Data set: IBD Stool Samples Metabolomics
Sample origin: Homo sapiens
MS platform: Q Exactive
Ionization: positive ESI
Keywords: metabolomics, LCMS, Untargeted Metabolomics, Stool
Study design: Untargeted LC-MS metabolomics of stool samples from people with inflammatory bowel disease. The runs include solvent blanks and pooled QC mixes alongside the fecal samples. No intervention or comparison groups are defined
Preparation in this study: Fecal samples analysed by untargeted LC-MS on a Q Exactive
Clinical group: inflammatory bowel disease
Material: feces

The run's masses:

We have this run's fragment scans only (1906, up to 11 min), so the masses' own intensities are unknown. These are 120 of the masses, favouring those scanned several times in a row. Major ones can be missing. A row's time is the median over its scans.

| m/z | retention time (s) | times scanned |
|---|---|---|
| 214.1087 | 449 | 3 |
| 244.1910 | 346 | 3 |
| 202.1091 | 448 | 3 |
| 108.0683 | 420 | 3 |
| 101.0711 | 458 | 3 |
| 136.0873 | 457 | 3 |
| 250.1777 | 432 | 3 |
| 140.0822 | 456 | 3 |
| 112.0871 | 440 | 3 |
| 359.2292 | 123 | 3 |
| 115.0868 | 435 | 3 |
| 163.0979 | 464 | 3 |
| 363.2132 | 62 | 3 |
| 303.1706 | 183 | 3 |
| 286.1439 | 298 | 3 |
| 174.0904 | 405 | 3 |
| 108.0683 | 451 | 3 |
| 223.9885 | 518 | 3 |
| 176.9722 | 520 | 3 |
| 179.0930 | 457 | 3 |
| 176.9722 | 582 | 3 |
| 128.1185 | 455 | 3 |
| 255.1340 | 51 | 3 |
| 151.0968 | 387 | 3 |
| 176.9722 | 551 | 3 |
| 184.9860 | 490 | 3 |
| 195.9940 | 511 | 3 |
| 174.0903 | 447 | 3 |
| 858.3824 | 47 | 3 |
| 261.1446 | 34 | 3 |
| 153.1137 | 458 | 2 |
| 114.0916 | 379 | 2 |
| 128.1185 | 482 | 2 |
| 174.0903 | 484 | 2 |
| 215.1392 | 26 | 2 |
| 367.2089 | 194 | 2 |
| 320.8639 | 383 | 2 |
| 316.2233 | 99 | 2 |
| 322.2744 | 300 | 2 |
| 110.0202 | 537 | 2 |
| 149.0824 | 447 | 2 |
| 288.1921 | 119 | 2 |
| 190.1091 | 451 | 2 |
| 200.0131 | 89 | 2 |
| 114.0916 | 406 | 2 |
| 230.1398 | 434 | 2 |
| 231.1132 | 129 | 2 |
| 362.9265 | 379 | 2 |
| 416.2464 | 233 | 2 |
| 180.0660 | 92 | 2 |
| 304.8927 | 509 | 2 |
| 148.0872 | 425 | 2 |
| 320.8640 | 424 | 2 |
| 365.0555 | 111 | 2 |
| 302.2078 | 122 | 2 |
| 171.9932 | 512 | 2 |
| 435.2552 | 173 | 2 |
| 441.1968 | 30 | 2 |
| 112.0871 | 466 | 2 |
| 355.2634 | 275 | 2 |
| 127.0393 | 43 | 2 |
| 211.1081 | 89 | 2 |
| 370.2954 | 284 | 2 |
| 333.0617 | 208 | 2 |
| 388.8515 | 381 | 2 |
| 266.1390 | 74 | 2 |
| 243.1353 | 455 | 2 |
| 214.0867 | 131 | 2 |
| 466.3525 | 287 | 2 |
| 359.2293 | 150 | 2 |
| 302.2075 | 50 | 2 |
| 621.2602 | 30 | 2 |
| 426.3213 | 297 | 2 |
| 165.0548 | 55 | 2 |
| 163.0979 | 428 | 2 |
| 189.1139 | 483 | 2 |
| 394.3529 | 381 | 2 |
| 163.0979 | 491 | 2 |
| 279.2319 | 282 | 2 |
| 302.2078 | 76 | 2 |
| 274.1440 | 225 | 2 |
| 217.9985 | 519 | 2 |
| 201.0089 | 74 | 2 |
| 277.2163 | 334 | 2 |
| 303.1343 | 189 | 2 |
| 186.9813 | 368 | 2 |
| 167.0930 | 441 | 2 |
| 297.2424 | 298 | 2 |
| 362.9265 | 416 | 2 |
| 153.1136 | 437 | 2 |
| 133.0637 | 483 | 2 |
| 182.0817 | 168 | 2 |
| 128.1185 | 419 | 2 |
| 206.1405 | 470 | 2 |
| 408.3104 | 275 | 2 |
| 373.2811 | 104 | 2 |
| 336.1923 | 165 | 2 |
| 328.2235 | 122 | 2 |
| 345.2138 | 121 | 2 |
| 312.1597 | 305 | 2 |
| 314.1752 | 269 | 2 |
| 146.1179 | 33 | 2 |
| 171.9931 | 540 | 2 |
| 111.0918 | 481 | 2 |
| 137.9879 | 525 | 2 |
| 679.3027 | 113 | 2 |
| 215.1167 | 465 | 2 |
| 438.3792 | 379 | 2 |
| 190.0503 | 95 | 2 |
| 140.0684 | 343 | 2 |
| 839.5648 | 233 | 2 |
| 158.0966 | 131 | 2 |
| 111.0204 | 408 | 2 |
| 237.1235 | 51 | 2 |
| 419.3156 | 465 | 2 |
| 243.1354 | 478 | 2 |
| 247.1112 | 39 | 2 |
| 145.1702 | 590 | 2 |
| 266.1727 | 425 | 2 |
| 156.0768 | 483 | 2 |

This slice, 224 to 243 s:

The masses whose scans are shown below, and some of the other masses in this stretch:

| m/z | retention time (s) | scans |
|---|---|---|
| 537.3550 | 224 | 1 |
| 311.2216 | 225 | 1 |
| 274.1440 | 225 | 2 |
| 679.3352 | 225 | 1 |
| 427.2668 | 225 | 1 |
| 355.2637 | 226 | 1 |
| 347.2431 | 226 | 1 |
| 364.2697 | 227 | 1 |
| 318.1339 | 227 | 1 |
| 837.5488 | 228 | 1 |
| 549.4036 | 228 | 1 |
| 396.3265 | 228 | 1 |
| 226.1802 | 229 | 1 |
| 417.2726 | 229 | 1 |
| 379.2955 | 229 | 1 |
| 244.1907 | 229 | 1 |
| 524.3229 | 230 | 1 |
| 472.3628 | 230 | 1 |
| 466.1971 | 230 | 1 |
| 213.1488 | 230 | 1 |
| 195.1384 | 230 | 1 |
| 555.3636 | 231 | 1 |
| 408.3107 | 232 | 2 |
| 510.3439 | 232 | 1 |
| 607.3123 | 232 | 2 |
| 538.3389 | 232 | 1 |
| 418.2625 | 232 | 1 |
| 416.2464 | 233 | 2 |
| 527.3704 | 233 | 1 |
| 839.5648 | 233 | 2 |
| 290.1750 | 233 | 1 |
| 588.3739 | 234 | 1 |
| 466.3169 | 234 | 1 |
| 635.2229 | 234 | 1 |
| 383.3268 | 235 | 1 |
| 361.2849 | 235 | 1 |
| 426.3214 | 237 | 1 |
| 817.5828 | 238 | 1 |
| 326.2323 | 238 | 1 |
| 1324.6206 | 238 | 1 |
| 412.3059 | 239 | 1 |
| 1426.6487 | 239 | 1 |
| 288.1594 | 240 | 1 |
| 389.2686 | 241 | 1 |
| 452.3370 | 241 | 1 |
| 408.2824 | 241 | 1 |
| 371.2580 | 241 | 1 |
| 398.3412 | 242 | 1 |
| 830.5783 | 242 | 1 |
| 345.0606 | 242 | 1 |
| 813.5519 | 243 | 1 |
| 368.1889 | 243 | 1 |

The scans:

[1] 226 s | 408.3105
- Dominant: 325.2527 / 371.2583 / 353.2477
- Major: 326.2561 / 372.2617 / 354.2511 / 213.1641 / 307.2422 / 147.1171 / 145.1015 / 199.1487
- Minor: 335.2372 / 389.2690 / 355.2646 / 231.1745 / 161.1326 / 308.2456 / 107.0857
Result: [M+NH4]+ of C24H38O4; probably 12-Ketolithocholic acid, CC(CCC(=O)O)C1CCC2C3CCC4CC(O)CCC4(C)C3CC(=O)C12C or a near isomer. Likely class: Steroids and steroid derivatives.
Assigned peaks: 355.2646 C24H35O2+ loss of 2 H2O + NH3 | 325.2527 C23H33O+ | 307.2422 C23H31+ | 231.1745 C16H23O+ | 213.1641 C16H21+ | 199.1487 C15H19+ | 161.1326 C12H17+ | 147.1171 C11H15+ | 145.1015 C11H13+ | 107.0857 C8H11+
Candidates for C24H38O4 [M+NH4]+, with the chance of each: 12-Ketolithocholic acid, CC(CCC(=O)O)C1CCC2C3CCC4CC(O)CCC4(C)C3CC(=O)C12C (0.38) | 7alpha-hydroxy-3-oxo-5beta-cholan-24-oate, CC(CCC(=O)O)C1CCC2C3C(O)CC4CC(=O)CCC4(C)C3CCC12C (0.08) | 7beta-Hydroxy-12-oxo-5beta-cholan-24-oic Acid, CC(CCC(=O)O)C1CCC2C3C(O)CC4CCCCC4(C)C3CC(=O)C12C (0.05) | CC(CCC(=O)O)C1CCC2C3CC(=O)C4CC(O)CCC4(C)C3CCC12C (0.03) | something else (0.46)

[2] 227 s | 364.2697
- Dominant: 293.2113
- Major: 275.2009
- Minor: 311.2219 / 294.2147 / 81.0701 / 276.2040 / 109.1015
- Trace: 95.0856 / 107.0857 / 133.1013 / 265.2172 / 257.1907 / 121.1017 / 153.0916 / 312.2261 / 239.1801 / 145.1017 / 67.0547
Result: Likely formula C18H34O6 ([M+NH4]+, ion C18H38NO6+). Likely class: Fatty Acyls.
Assigned peaks: 311.2219 C18H31O4+ loss of 2 H2O + NH3 | 293.2113 C18H29O3+ | 275.2009 C18H27O2+ | 265.2172 C17H29O2+ | 153.0916 C9H13O2+ | 145.1017 C11H13+ | 133.1013 C10H13+ | 121.1017 C9H13+ | 109.1015 C8H13+ | 107.0857 C8H11+ | 95.0856 C7H11+ | 81.0701 C6H9+ | 67.0547 C5H7+
Candidates for C18H34O6 [M+NH4]+, with the chance of each: Phloionic acid, O=C(O)CCCCCCCC(O)C(O)CCCCCCCC(=O)O (0.46) | something else (0.54)

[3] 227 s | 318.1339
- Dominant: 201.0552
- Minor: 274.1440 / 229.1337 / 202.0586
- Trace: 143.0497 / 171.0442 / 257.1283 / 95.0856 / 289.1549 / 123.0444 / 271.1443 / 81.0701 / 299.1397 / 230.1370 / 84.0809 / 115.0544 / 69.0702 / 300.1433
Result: Likely formula C17H19NO5 ([M+H]+, ion C17H20NO5+).
Assigned peaks: 274.1440 C16H20NO3+ loss of CO2 | 201.0552 C12H9O3+ | 171.0442 C11H7O2+ | 143.0497 C10H7O+ | 123.0444 C7H7O2+ | 95.0856 C7H11+ | 81.0701 C6H9+
Candidates for C17H19NO5 [M+H]+, with the chance of each: CC(C)C(NC(=O)C=CC=Cc1ccc2c(c1)OCO2)C(=O)O (0.23) | CC(CCNC(=O)C=CC=Cc1ccc2c(c1)OCO2)C(=O)O (in silico) (0.06) | something else (0.71)

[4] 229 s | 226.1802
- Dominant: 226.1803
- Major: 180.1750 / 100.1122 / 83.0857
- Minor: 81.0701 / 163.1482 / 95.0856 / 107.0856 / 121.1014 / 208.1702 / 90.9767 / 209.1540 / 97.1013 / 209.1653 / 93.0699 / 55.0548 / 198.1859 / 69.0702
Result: Ion formula C13H24NO2+; adduct and structure open.
Assigned peaks: 226.1803 precursor | 209.1540 C13H21O2+ loss of NH3 | 208.1702 C13H22NO+ loss of H2O | 198.1859 C12H24NO+ loss of CO | 180.1750 C12H22N+ loss of CH2O2 | 163.1482 C12H19+ loss of CH5NO2 | 121.1014 C9H13+ | 107.0856 C8H11+ | 100.1122 C6H14N+ | 97.1013 C7H13+ | 95.0856 C7H11+ | 93.0699 C7H9+ | 83.0857 C6H11+ | 81.0701 C6H9+ | 69.0702 C5H9+ | 55.0548 C4H7+

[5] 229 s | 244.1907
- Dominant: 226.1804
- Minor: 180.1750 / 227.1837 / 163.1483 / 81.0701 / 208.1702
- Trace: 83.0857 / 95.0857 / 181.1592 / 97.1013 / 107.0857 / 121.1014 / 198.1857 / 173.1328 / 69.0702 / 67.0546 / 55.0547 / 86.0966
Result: Likely formula C13H25NO3 ([M+H]+, ion C13H26NO3+).
Assigned peaks: 226.1804 C13H24NO2+ loss of H2O | 208.1702 C13H22NO+ loss of 2 H2O | 198.1857 C12H24NO+ loss of CH2O2 | 181.1592 C12H21O+ loss of CH5NO2 | 180.1750 C12H22N+ loss of CH2O2 + H2O | 173.1328 C13H17+ | 163.1483 C12H19+ | 121.1014 C9H13+ | 107.0857 C8H11+ | 97.1013 C7H13+ | 95.0857 C7H11+ | 83.0857 C6H11+ | 81.0701 C6H9+
Candidates for C13H25NO3 [M+H]+, with the chance of each: 13-amino-13-oxotridecanoic acid, NC(=O)CCCCCCCCCCCC(=O)O (in silico) (0.21) | something else (0.79)

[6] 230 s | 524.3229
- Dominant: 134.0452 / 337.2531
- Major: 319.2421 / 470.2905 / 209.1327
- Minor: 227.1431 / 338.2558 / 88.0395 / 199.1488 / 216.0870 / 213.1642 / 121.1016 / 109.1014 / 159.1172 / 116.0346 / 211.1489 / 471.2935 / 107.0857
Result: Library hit: Asp-CA; C28H45NO8; [M+H]+; CC(CCC(=O)NC(CC(=O)O)C(=O)O)C1CCC2C3C(O)CC4CC(O)CCC4(C)C3CC(O)C12C. Stereochemistry is not determined.
Assigned peaks: 470.2905 C28H40NO5+ loss of 3 H2O | 227.1431 C16H19O+ | 216.0870 C9H14NO5+ | 213.1642 C16H21+ | 211.1489 C16H19+ | 209.1327 C16H17+ | 199.1488 C15H19+ | 159.1172 C12H15+ | 134.0452 C4H8NO4+ | 116.0346 C4H6NO3+ | 107.0857 C8H11+ | 88.0395 C3H6NO2+

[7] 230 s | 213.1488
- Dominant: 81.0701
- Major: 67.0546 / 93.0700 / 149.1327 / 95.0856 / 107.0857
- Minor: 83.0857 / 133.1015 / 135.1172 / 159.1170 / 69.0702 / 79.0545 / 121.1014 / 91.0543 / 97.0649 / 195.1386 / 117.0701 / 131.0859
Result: Ion formula C12H21O3+; adduct and structure open.
Assigned peaks: 195.1386 C12H19O2+ loss of H2O | 159.1170 C12H15+ loss of 3 H2O | 149.1327 C11H17+ loss of CH2O2 + H2O | 135.1172 C10H15+ loss of C2H6O3 | 133.1015 C10H13+ | 131.0859 C10H11+ | 121.1014 C9H13+ loss of C3H8O3 | 117.0701 C9H9+ | 107.0857 C8H11+ | 97.0649 C6H9O+ | 95.0856 C7H11+ | 93.0700 C7H9+ | 91.0543 C7H7+ | 83.0857 C6H11+ | 81.0701 C6H9+ | 79.0545 C6H7+ | 69.0702 C5H9+ | 67.0546 C5H7+

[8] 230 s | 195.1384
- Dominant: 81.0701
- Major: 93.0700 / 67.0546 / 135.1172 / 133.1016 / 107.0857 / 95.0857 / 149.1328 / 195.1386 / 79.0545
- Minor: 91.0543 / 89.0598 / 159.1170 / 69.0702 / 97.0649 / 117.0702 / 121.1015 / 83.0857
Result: Ion formula C12H19O2+; adduct and structure open.
Assigned peaks: 195.1386 precursor | 159.1170 C12H15+ loss of 2 H2O | 149.1328 C11H17+ loss of CH2O2 | 135.1172 C10H15+ loss of C2H4O2 | 133.1016 C10H13+ loss of C2H6O2 | 121.1015 C9H13+ loss of C3H6O2 | 117.0702 C9H9+ | 107.0857 C8H11+ loss of C4H8O2 | 97.0649 C6H9O+ loss of C6H10O | 95.0857 C7H11+ | 93.0700 C7H9+ | 91.0543 C7H7+ | 83.0857 C6H11+ | 81.0701 C6H9+ | 79.0545 C6H7+ | 69.0702 C5H9+ | 67.0546 C5H7+

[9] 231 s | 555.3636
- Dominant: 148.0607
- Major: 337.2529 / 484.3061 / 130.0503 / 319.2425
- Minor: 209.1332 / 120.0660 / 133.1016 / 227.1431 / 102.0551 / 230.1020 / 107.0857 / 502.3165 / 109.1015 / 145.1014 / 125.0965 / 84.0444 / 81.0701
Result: Likely formula C29H47NO8 ([M+NH4]+, ion C29H51N2O8+).
Assigned peaks: 502.3165 C29H44NO6+ loss of 2 H2O + NH3 | 484.3061 C29H42NO5+ | 230.1020 C10H16NO5+ | 227.1431 C16H19O+ | 209.1332 C16H17+ | 148.0607 C5H10NO4+ | 145.1014 C11H13+ | 133.1016 C10H13+ | 130.0503 C5H8NO3+ | 125.0965 C8H13O+ | 120.0660 C4H10NO3+ | 109.1015 C8H13+ | 107.0857 C8H11+ | 102.0551 C4H8NO2+ | 84.0444 C4H6NO+ | 81.0701 C6H9+
Candidates for C29H47NO8 [M+NH4]+, with the chance of each: Glu-CA, CC(CCC(=O)NC(CCC(=O)O)C(=O)O)C1CCC2C3C(O)CC4CC(O)CCC4(C)C3CC(O)C12C (0.28) | Glu-aMCA, CC(CCC(=O)NC(CCC(=O)O)C(=O)O)C1CCC2C3C(O)C(O)C4CC(O)CCC4(C)C3CCC12C (in silico) (0.12) | something else (0.60)

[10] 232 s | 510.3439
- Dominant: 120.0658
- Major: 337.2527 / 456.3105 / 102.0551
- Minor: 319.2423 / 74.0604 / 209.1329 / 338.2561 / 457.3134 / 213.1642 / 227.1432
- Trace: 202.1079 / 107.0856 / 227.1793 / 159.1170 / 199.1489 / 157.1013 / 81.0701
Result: C28H47NO7, seen as [M+H]+. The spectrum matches Thr-CA, CC(O)C(NC(=O)CCC(C)C1CCC2C3C(O)CC4CC(O)CCC4(C)C3CC(O)C12C)C(=O)O (MSI level 2). The isomer Thr-bMCA (CC(O)C(NC(=O)CCC(C)C1CCC2C3C(O)C(O)C4CC(O)CCC4(C)C3CCC12C)C(=O)O) fits about as well.
Assigned peaks: 456.3105 C28H42NO4+ loss of 3 H2O | 227.1793 C17H23+ | 227.1432 C16H19O+ | 213.1642 C16H21+ | 209.1329 C16H17+ | 202.1079 C9H16NO4+ | 199.1489 C15H19+ | 159.1170 C12H15+ | 157.1013 C12H13+ | 120.0658 C4H10NO3+ | 107.0856 C8H11+ | 102.0551 C4H8NO2+

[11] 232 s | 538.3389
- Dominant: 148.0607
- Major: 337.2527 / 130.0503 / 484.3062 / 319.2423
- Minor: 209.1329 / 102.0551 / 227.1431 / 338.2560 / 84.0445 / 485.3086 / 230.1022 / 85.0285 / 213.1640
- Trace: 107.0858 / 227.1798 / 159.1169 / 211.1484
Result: Elutes with scan 9, and together they fit one molecule, C29H47NO8, as [M+NH4]+ there and [M+H]+ here. [M+H]+ of Glu-CA (C29H47NO8); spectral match. CC(CCC(=O)NC(CCC(=O)O)C(=O)O)C1CCC2C3C(O)CC4CC(O)CCC4(C)C3CC(O)C12C The spectrum does not separate it from Glu-aMCA (CC(CCC(=O)NC(CCC(=O)O)C(=O)O)C1CCC2C3C(O)C(O)C4CC(O)CCC4(C)C3CCC12C).
Assigned peaks: 484.3062 C29H42NO5+ loss of 3 H2O | 230.1022 C10H16NO5+ | 227.1798 C17H23+ | 227.1431 C16H19O+ | 213.1640 C16H21+ | 211.1484 C16H19+ | 209.1329 C16H17+ | 159.1169 C12H15+ | 148.0607 C5H10NO4+ | 130.0503 C5H8NO3+ | 107.0858 C8H11+ | 102.0551 C4H8NO2+ | 84.0445 C4H6NO+

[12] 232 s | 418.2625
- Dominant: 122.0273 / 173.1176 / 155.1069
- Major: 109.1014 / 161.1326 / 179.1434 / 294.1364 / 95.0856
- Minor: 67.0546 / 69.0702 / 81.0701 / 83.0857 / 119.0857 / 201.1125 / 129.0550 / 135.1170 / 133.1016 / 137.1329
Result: Likely formula C21H39NO5S ([M+H]+, ion C21H40NO5S+).
Assigned peaks: 201.1125 C10H17O4+ | 179.1434 C12H19O+ | 173.1176 C9H17O3+ | 161.1326 C12H17+ | 155.1069 C9H15O2+ | 137.1329 C10H17+ | 135.1170 C10H15+ | 133.1016 C10H13+ | 129.0550 C6H9O3+ | 122.0273 C3H8NO2S+ | 119.0857 C9H11+ | 109.1014 C8H13+ | 95.0856 C7H11+ | 83.0857 C6H11+ | 81.0701 C6H9+ | 69.0702 C5H9+ | 67.0546 C5H7+

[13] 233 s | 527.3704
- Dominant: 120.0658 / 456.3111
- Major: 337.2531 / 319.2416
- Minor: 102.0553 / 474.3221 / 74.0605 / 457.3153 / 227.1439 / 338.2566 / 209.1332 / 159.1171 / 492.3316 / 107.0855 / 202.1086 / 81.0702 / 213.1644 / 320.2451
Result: Elutes with scan 10, and the two masses fit one molecule, C28H47NO7, as [M+H]+ there and [M+NH4]+ here. So this ion is probably C28H51N2O7+.
Assigned peaks: 492.3316 C28H46NO6+ loss of H2O + NH3 | 474.3221 C28H44NO5+ loss of 2 H2O + NH3 | 456.3111 C28H42NO4+ | 227.1439 C16H19O+ | 213.1644 C16H21+ | 209.1332 C16H17+ | 202.1086 C9H16NO4+ | 159.1171 C12H15+ | 120.0658 C4H10NO3+ | 107.0855 C8H11+ | 102.0553 C4H8NO2+ | 81.0702 C6H9+ | 74.0605 C3H8NO+
Candidates for C28H47NO7 [M+NH4]+, with the chance of each: Thr-CA, CC(O)C(NC(=O)CCC(C)C1CCC2C3C(O)CC4CC(O)CCC4(C)C3CC(O)C12C)C(=O)O (0.18) | Thr-bMCA, CC(O)C(NC(=O)CCC(C)C1CCC2C3C(O)C(O)C4CC(O)CCC4(C)C3CCC12C)C(=O)O (in silico) (0.10) | something else (0.72)

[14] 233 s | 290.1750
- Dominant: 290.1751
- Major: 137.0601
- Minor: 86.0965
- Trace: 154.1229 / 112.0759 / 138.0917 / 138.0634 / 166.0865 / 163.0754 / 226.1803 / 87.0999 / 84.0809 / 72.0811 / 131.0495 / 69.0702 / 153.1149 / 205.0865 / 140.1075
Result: Ion formula C17H24NO3+; adduct and structure open. Likely class: Phenols.
Assigned peaks: 290.1751 precursor | 166.0865 C9H12NO2+ | 163.0754 C10H11O2+ | 154.1229 C9H16NO+ | 138.0917 C8H12NO+ | 137.0601 C8H9O2+ | 112.0759 C6H10NO+ | 86.0965 C5H12N+

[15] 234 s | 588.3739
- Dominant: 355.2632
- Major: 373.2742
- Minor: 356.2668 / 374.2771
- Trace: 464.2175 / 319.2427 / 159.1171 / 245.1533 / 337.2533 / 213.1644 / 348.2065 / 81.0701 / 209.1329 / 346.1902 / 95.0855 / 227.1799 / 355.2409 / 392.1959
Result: Likely formula C30H50O10 ([M+NH4]+, ion C30H54NO10+). Some main peaks are unassigned, so the spectrum may be mixed.

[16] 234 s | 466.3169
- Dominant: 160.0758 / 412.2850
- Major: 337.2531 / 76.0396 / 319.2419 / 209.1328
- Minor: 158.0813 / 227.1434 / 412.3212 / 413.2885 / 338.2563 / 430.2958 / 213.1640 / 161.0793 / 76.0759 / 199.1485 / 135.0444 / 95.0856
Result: [M+H]+ of C26H43NO6; best candidate, uncertain: glycocholic acid, CC(CCC(=O)NCC(=O)O)C1CCC2C3C(O)CC4CC(O)CCC4(C)C3CC(O)C12C.
Assigned peaks: 430.2958 C26H40NO4+ loss of 2 H2O | 412.2850 C26H38NO3+ loss of 3 H2O | 337.2531 C24H33O+ | 319.2419 C24H31+ | 227.1434 C16H19O+ | 213.1640 C16H21+ | 209.1328 C16H17+ | 199.1485 C15H19+ | 160.0758 C10H10NO+ | 158.0813 C7H12NO3+ | 135.0444 C8H7O2+ | 95.0856 C7H11+ | 76.0759 C3H10NO+ | 76.0396 C2H6NO2+
Candidates for C26H43NO6 [M+H]+, with the chance of each: glycocholic acid, CC(CCC(=O)NCC(=O)O)C1CCC2C3C(O)CC4CC(O)CCC4(C)C3CC(O)C12C (0.52) | CC(CCC(=O)NCC(=O)O)C1CCC2C3(O)CCC4CC(O)CCC4(C)C3CC(O)C12C (0.07) | glycohyocholic acid, CC(CCC(=O)NCC(=O)O)C1CCC2C3C(O)C(O)C4CC(O)CCC4(C)C3CCC12C (0.06) | something else (0.35)

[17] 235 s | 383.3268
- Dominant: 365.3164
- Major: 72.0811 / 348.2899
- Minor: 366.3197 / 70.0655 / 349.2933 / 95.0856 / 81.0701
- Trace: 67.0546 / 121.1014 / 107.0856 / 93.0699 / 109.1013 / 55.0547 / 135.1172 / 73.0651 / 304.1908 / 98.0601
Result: Likely formula C22H42N2O3 ([M+H]+, ion C22H43N2O3+).
Assigned peaks: 365.3164 C22H41N2O2+ loss of H2O | 348.2899 C22H38NO2+ loss of H2O + NH3 | 135.1172 C10H15+ | 121.1014 C9H13+ | 109.1013 C8H13+ | 107.0856 C8H11+ | 95.0856 C7H11+ | 93.0699 C7H9+ | 81.0701 C6H9+ | 73.0651 C4H9O+ | 72.0811 C4H10N+ | 70.0655 C4H8N+ | 67.0546 C5H7+ | 55.0547 C4H7+

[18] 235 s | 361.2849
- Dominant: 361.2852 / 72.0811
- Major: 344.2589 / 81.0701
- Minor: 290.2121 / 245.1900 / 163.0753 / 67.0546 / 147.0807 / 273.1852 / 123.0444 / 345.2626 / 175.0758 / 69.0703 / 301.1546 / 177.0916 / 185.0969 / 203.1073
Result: Ion formula C22H37N2O2+; adduct and structure open.
Assigned peaks: 361.2852 precursor | 344.2589 C22H34NO2+ loss of NH3 | 290.2121 C18H28NO2+ loss of C4H9N | 273.1852 C18H25O2+ loss of C4H12N2 | 245.1900 C17H25O+ | 203.1073 C13H15O2+ | 185.0969 C13H13O+ | 177.0916 C11H13O2+ | 175.0758 C11H11O2+ | 163.0753 C10H11O2+ | 147.0807 C10H11O+ | 123.0444 C7H7O2+ | 81.0701 C6H9+ | 72.0811 C4H10N+ | 69.0703 C5H9+ | 67.0546 C5H7+

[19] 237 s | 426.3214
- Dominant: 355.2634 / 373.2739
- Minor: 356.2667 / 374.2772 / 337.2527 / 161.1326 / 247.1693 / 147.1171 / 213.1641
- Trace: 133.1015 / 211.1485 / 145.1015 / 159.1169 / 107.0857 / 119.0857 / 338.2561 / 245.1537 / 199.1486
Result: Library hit: cholic acid; C24H40O5; [M+NH4]+; CC(CCC(=O)O)C1CCC2C3C(O)CC4CC(O)CCC4(C)C3CC(O)C12C.
Assigned peaks: 373.2739 C24H37O3+ loss of 2 H2O + NH3 | 355.2634 C24H35O2+ | 337.2527 C24H33O+ | 213.1641 C16H21+ | 199.1486 C15H19+ | 161.1326 C12H17+ | 159.1169 C12H15+ | 147.1171 C11H15+ | 145.1015 C11H13+ | 133.1015 C10H13+ | 119.0857 C9H11+ | 107.0857 C8H11+

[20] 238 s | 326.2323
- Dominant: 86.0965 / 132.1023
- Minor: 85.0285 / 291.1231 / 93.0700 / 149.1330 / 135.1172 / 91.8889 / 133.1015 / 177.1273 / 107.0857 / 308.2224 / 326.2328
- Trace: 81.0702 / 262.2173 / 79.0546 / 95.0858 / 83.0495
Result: Ion formula C18H32NO4+; adduct and structure open.
Assigned peaks: 326.2328 precursor | 308.2224 C18H30NO3+ loss of H2O | 262.2173 C17H28NO+ loss of CH2O2 + H2O | 177.1273 C12H17O+ | 149.1330 C11H17+ | 135.1172 C10H15+ | 133.1015 C10H13+ | 132.1023 C6H14NO2+ | 107.0857 C8H11+ | 95.0858 C7H11+ | 93.0700 C7H9+ | 86.0965 C5H12N+ | 85.0285 C4H5O2+ | 83.0495 C5H7O+ | 81.0702 C6H9+ | 79.0546 C6H7+
Candidates for C18H31NO4 [M+H]+, with the chance of each: N-<9,10-dihydrojasmonoyl>-(S)-isoleucine, CCCCCC1C(=O)CCC1CC(=O)NC(C(=O)O)C(C)CC (0.21) | something else (0.79)

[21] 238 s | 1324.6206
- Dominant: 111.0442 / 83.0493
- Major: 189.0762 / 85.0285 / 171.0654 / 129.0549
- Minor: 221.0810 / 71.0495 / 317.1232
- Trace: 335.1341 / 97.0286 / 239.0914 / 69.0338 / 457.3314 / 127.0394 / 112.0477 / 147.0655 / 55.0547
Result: [M+NH4]+ of C61H94O30. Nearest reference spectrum Herniariasaponin 7, CC(=O)OC1C(C)OC(OC(=O)C23CCC(C)(C)CC2C2=CCC4C5(C)CC(O)C(OC6OC(C(=O)O)C(O)C(O)C6O)C(C)(C(=O)O)C5CCC4(C)C2(C)CC3)C(OC2OC(C)C(O)C(OC3OC(CO)C(O)C(O)C3O)C2O)C1OC1OCC(O)(CO)C1O; the fit is partial, so an isomer is as likely.
Assigned peaks: 457.3314 C29H45O4+ | 335.1341 C14H23O9+ | 317.1232 C14H21O8+ | 189.0762 C8H13O5+ | 171.0654 C8H11O4+ | 111.0442 C6H7O2+ | 85.0285 C4H5O2+ | 83.0493 C5H7O+ | 71.0495 C4H7O+ | 55.0547 C4H7+

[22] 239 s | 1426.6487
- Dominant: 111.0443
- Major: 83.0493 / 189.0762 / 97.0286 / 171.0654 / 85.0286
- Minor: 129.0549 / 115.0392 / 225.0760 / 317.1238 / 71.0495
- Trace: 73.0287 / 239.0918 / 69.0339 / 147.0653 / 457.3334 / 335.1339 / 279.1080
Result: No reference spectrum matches. No confident formula. Small ions: 171.0654 C8H11O4+, 147.0653 C6H11O4+, 129.0549 C6H9O3+, 115.0392 C5H7O3+, 111.0443 C6H7O2+, 97.0286 C5H5O2+, 85.0286 C4H5O2+, 83.0493 C5H7O+, 73.0287 C3H5O2+, 71.0495 C4H7O+, 69.0339 C4H5O+.

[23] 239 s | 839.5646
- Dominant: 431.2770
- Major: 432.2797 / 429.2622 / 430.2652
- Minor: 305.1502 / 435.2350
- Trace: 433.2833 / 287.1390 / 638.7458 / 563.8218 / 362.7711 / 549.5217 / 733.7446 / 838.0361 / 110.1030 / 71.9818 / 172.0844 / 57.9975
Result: Appears at about the same time as scan 19, and the two masses fit one molecule, C24H40O5, as [M+NH4]+ there and [2M+Na]+ here. That would make the ion C48H80NaO10+.
Assigned peaks: 549.5217 C34H70NaO3+ | 435.2350 C22H36NaO7+ | 431.2770 C24H40NaO5+ | 429.2622 C24H38NaO5+

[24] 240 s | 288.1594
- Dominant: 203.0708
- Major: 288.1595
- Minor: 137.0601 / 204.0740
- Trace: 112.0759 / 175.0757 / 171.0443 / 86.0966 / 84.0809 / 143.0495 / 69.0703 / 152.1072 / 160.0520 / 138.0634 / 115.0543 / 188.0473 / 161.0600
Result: Ion formula C17H22NO3+; adduct and structure open. Likely class: Phenols.
Assigned peaks: 288.1595 precursor | 203.0708 C12H11O3+ loss of C5H11N | 175.0757 C11H11O2+ | 137.0601 C8H9O2+ | 112.0759 C6H10NO+

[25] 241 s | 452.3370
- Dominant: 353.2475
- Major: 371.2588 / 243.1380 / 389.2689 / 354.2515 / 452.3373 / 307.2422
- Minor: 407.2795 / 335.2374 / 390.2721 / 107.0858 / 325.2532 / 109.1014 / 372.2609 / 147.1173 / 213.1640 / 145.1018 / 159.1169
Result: Likely formula C26H42O5 ([M+NH4]+, ion C26H46NO5+).
Assigned peaks: 452.3373 precursor | 407.2795 C24H39O5+ loss of C2H7N | 389.2689 C24H37O4+ | 371.2588 C24H35O3+ | 353.2475 C24H33O2+ | 335.2374 C24H31O+ | 325.2532 C23H33O+ | 307.2422 C23H31+ | 243.1380 C16H19O2+ | 213.1640 C16H21+ | 159.1169 C12H15+ | 147.1173 C11H15+ | 145.1018 C11H13+ | 109.1014 C8H13+ | 107.0858 C8H11+
Candidates for C26H42O5 [M+NH4]+, with the chance of each: CCOC(=O)CCC(C)C1CCC2C3C(O)CC4CC(O)CCC4(C)C3CC(=O)C12C (in silico) (0.19) | COC(=O)CCC(C)C1CCC2C3C(OC)CC4CC(O)CCC4(C)C3CC(=O)C12C (0.03) | something else (0.78)

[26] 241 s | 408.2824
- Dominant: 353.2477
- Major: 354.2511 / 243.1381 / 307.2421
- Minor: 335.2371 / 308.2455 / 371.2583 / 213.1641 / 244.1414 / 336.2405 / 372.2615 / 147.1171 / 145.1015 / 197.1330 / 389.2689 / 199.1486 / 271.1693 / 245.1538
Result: [M+H]+ of C24H38O5; best candidate, uncertain: 3-alpha-7-beta-12-keto, CC(CCC(=O)O)C1CCC2C3C(O)CC4CC(O)CCC4(C)C3CC(=O)C12C. Likely class: Steroids and steroid derivatives. What was isolated is the M+1 isotope of that ion.

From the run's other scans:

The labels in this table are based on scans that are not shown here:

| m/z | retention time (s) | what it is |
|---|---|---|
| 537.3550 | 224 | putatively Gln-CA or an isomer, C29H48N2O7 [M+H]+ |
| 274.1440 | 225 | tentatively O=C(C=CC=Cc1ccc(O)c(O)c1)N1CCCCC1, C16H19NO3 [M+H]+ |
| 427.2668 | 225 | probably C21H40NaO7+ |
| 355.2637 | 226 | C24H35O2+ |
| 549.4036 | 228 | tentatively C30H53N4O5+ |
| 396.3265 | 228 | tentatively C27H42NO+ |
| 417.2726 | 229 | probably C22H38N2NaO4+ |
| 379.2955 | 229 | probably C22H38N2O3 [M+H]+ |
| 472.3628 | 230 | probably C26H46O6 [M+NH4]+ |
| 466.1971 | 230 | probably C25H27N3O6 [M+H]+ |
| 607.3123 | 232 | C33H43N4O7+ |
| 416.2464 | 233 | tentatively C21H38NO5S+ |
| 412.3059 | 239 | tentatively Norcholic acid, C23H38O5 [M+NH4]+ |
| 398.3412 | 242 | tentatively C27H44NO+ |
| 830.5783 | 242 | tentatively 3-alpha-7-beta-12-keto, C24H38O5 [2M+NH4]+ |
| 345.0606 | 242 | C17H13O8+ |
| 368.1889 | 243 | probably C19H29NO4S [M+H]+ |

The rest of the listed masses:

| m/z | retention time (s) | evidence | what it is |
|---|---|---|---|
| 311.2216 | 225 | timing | probably [M+H-2H2O]+ of the molecule that gives 364.2697 (C18H34O6) |
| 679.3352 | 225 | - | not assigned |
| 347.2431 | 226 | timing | probably [M+H]+ of the molecule that gives 364.2697 (C18H34O6) |
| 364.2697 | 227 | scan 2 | probably C18H34O6 [M+NH4]+ |
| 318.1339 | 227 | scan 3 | probably C17H19NO5 [M+H]+ |
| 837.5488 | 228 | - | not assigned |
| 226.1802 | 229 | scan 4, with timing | probably [M+H-H2O]+ of the molecule that gives 244.1907 (C13H25NO3) |
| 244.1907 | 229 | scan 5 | probably C13H25NO3 [M+H]+ |
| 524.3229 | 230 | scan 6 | putatively Asp-CA, C28H45NO8 [M+H]+ |
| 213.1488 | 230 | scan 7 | C12H21O3+ |
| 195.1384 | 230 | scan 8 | C12H19O2+ |
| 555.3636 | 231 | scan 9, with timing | probably [M+NH4]+ of the molecule that gives 538.3389 (putatively Glu-CA or an isomer) |
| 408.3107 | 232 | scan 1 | likely 12-Ketolithocholic acid or an isomer, C24H38O4 [M+NH4]+ |
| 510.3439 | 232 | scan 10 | putatively Thr-CA or an isomer, C28H47NO7 [M+H]+ |
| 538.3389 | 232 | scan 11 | putatively Glu-CA or an isomer, C29H47NO8 [M+H]+ |
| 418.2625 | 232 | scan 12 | probably C21H39NO5S [M+H]+ |
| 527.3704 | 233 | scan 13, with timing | probably [M+NH4]+ of the molecule that gives 510.3439 (putatively Thr-CA or an isomer) |
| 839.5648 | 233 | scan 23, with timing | probably [2M+Na]+ of the molecule that gives 426.3214 (putatively cholic acid) |
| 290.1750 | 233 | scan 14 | C17H24NO3+ |
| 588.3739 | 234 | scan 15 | probably C30H50O10 [M+NH4]+ (the spectrum may be mixed) |
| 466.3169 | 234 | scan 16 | tentatively glycocholic acid, C26H43NO6 [M+H]+ |
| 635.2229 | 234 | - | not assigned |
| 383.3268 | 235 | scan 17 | probably C22H42N2O3 [M+H]+ |
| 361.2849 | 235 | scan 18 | C22H37N2O2+ |
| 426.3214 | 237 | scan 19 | putatively cholic acid, C24H40O5 [M+NH4]+ |
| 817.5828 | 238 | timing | probably [2M+H]+ of the molecule that gives 426.3214 (putatively cholic acid) |
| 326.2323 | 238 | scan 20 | C18H32NO4+ |
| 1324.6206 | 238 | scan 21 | tentatively Herniariasaponin 7 or an isomer, C61H94O30 [M+NH4]+ |
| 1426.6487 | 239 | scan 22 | not assigned |
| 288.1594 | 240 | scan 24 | C17H22NO3+ |
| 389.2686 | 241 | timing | probably [M+H-H2O]+ of the molecule that gives 830.5783 (tentatively 3-alpha-7-beta-12-keto) |
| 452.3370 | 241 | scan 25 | probably C26H42O5 [M+NH4]+ |
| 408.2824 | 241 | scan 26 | perhaps an isotope peak of C24H39O5+ |
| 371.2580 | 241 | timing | probably [M+H-2H2O]+ of the molecule that gives 830.5783 (tentatively 3-alpha-7-beta-12-keto) |
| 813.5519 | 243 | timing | probably [2M+H]+ of the molecule that gives 830.5783 (tentatively 3-alpha-7-beta-12-keto) |

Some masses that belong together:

- At 227 s, 3 masses probably come from one molecule, C18H34O6: 364.2697 [M+NH4]+, 347.2431 [M+H]+ and 311.2216 [M+H-2H2O]+.
- At 229 s, 2 masses probably come from one molecule, C13H25NO3: 244.1907 [M+H]+ and 226.1802 [M+H-H2O]+.
- At 232 s, 2 masses probably come from one molecule, putatively Thr-CA or an isomer (C28H47NO7): 510.3439 [M+H]+ and 527.3704 [M+NH4]+.
- At 232 s, 2 masses probably come from one molecule, putatively Glu-CA or an isomer (C29H47NO8): 538.3389 [M+H]+ and 555.3636 [M+NH4]+.
- At 237 s, 3 masses probably come from one molecule, putatively cholic acid (C24H40O5): 426.3214 [M+NH4]+, 817.5828 [2M+H]+ and 839.5648 [2M+Na]+.
- At 242 s, 4 masses probably come from one molecule, tentatively 3-alpha-7-beta-12-keto (C24H38O5): 830.5783 [2M+NH4]+, 389.2686 [M+H-H2O]+, 371.2580 [M+H-2H2O]+ and 813.5519 [2M+H]+.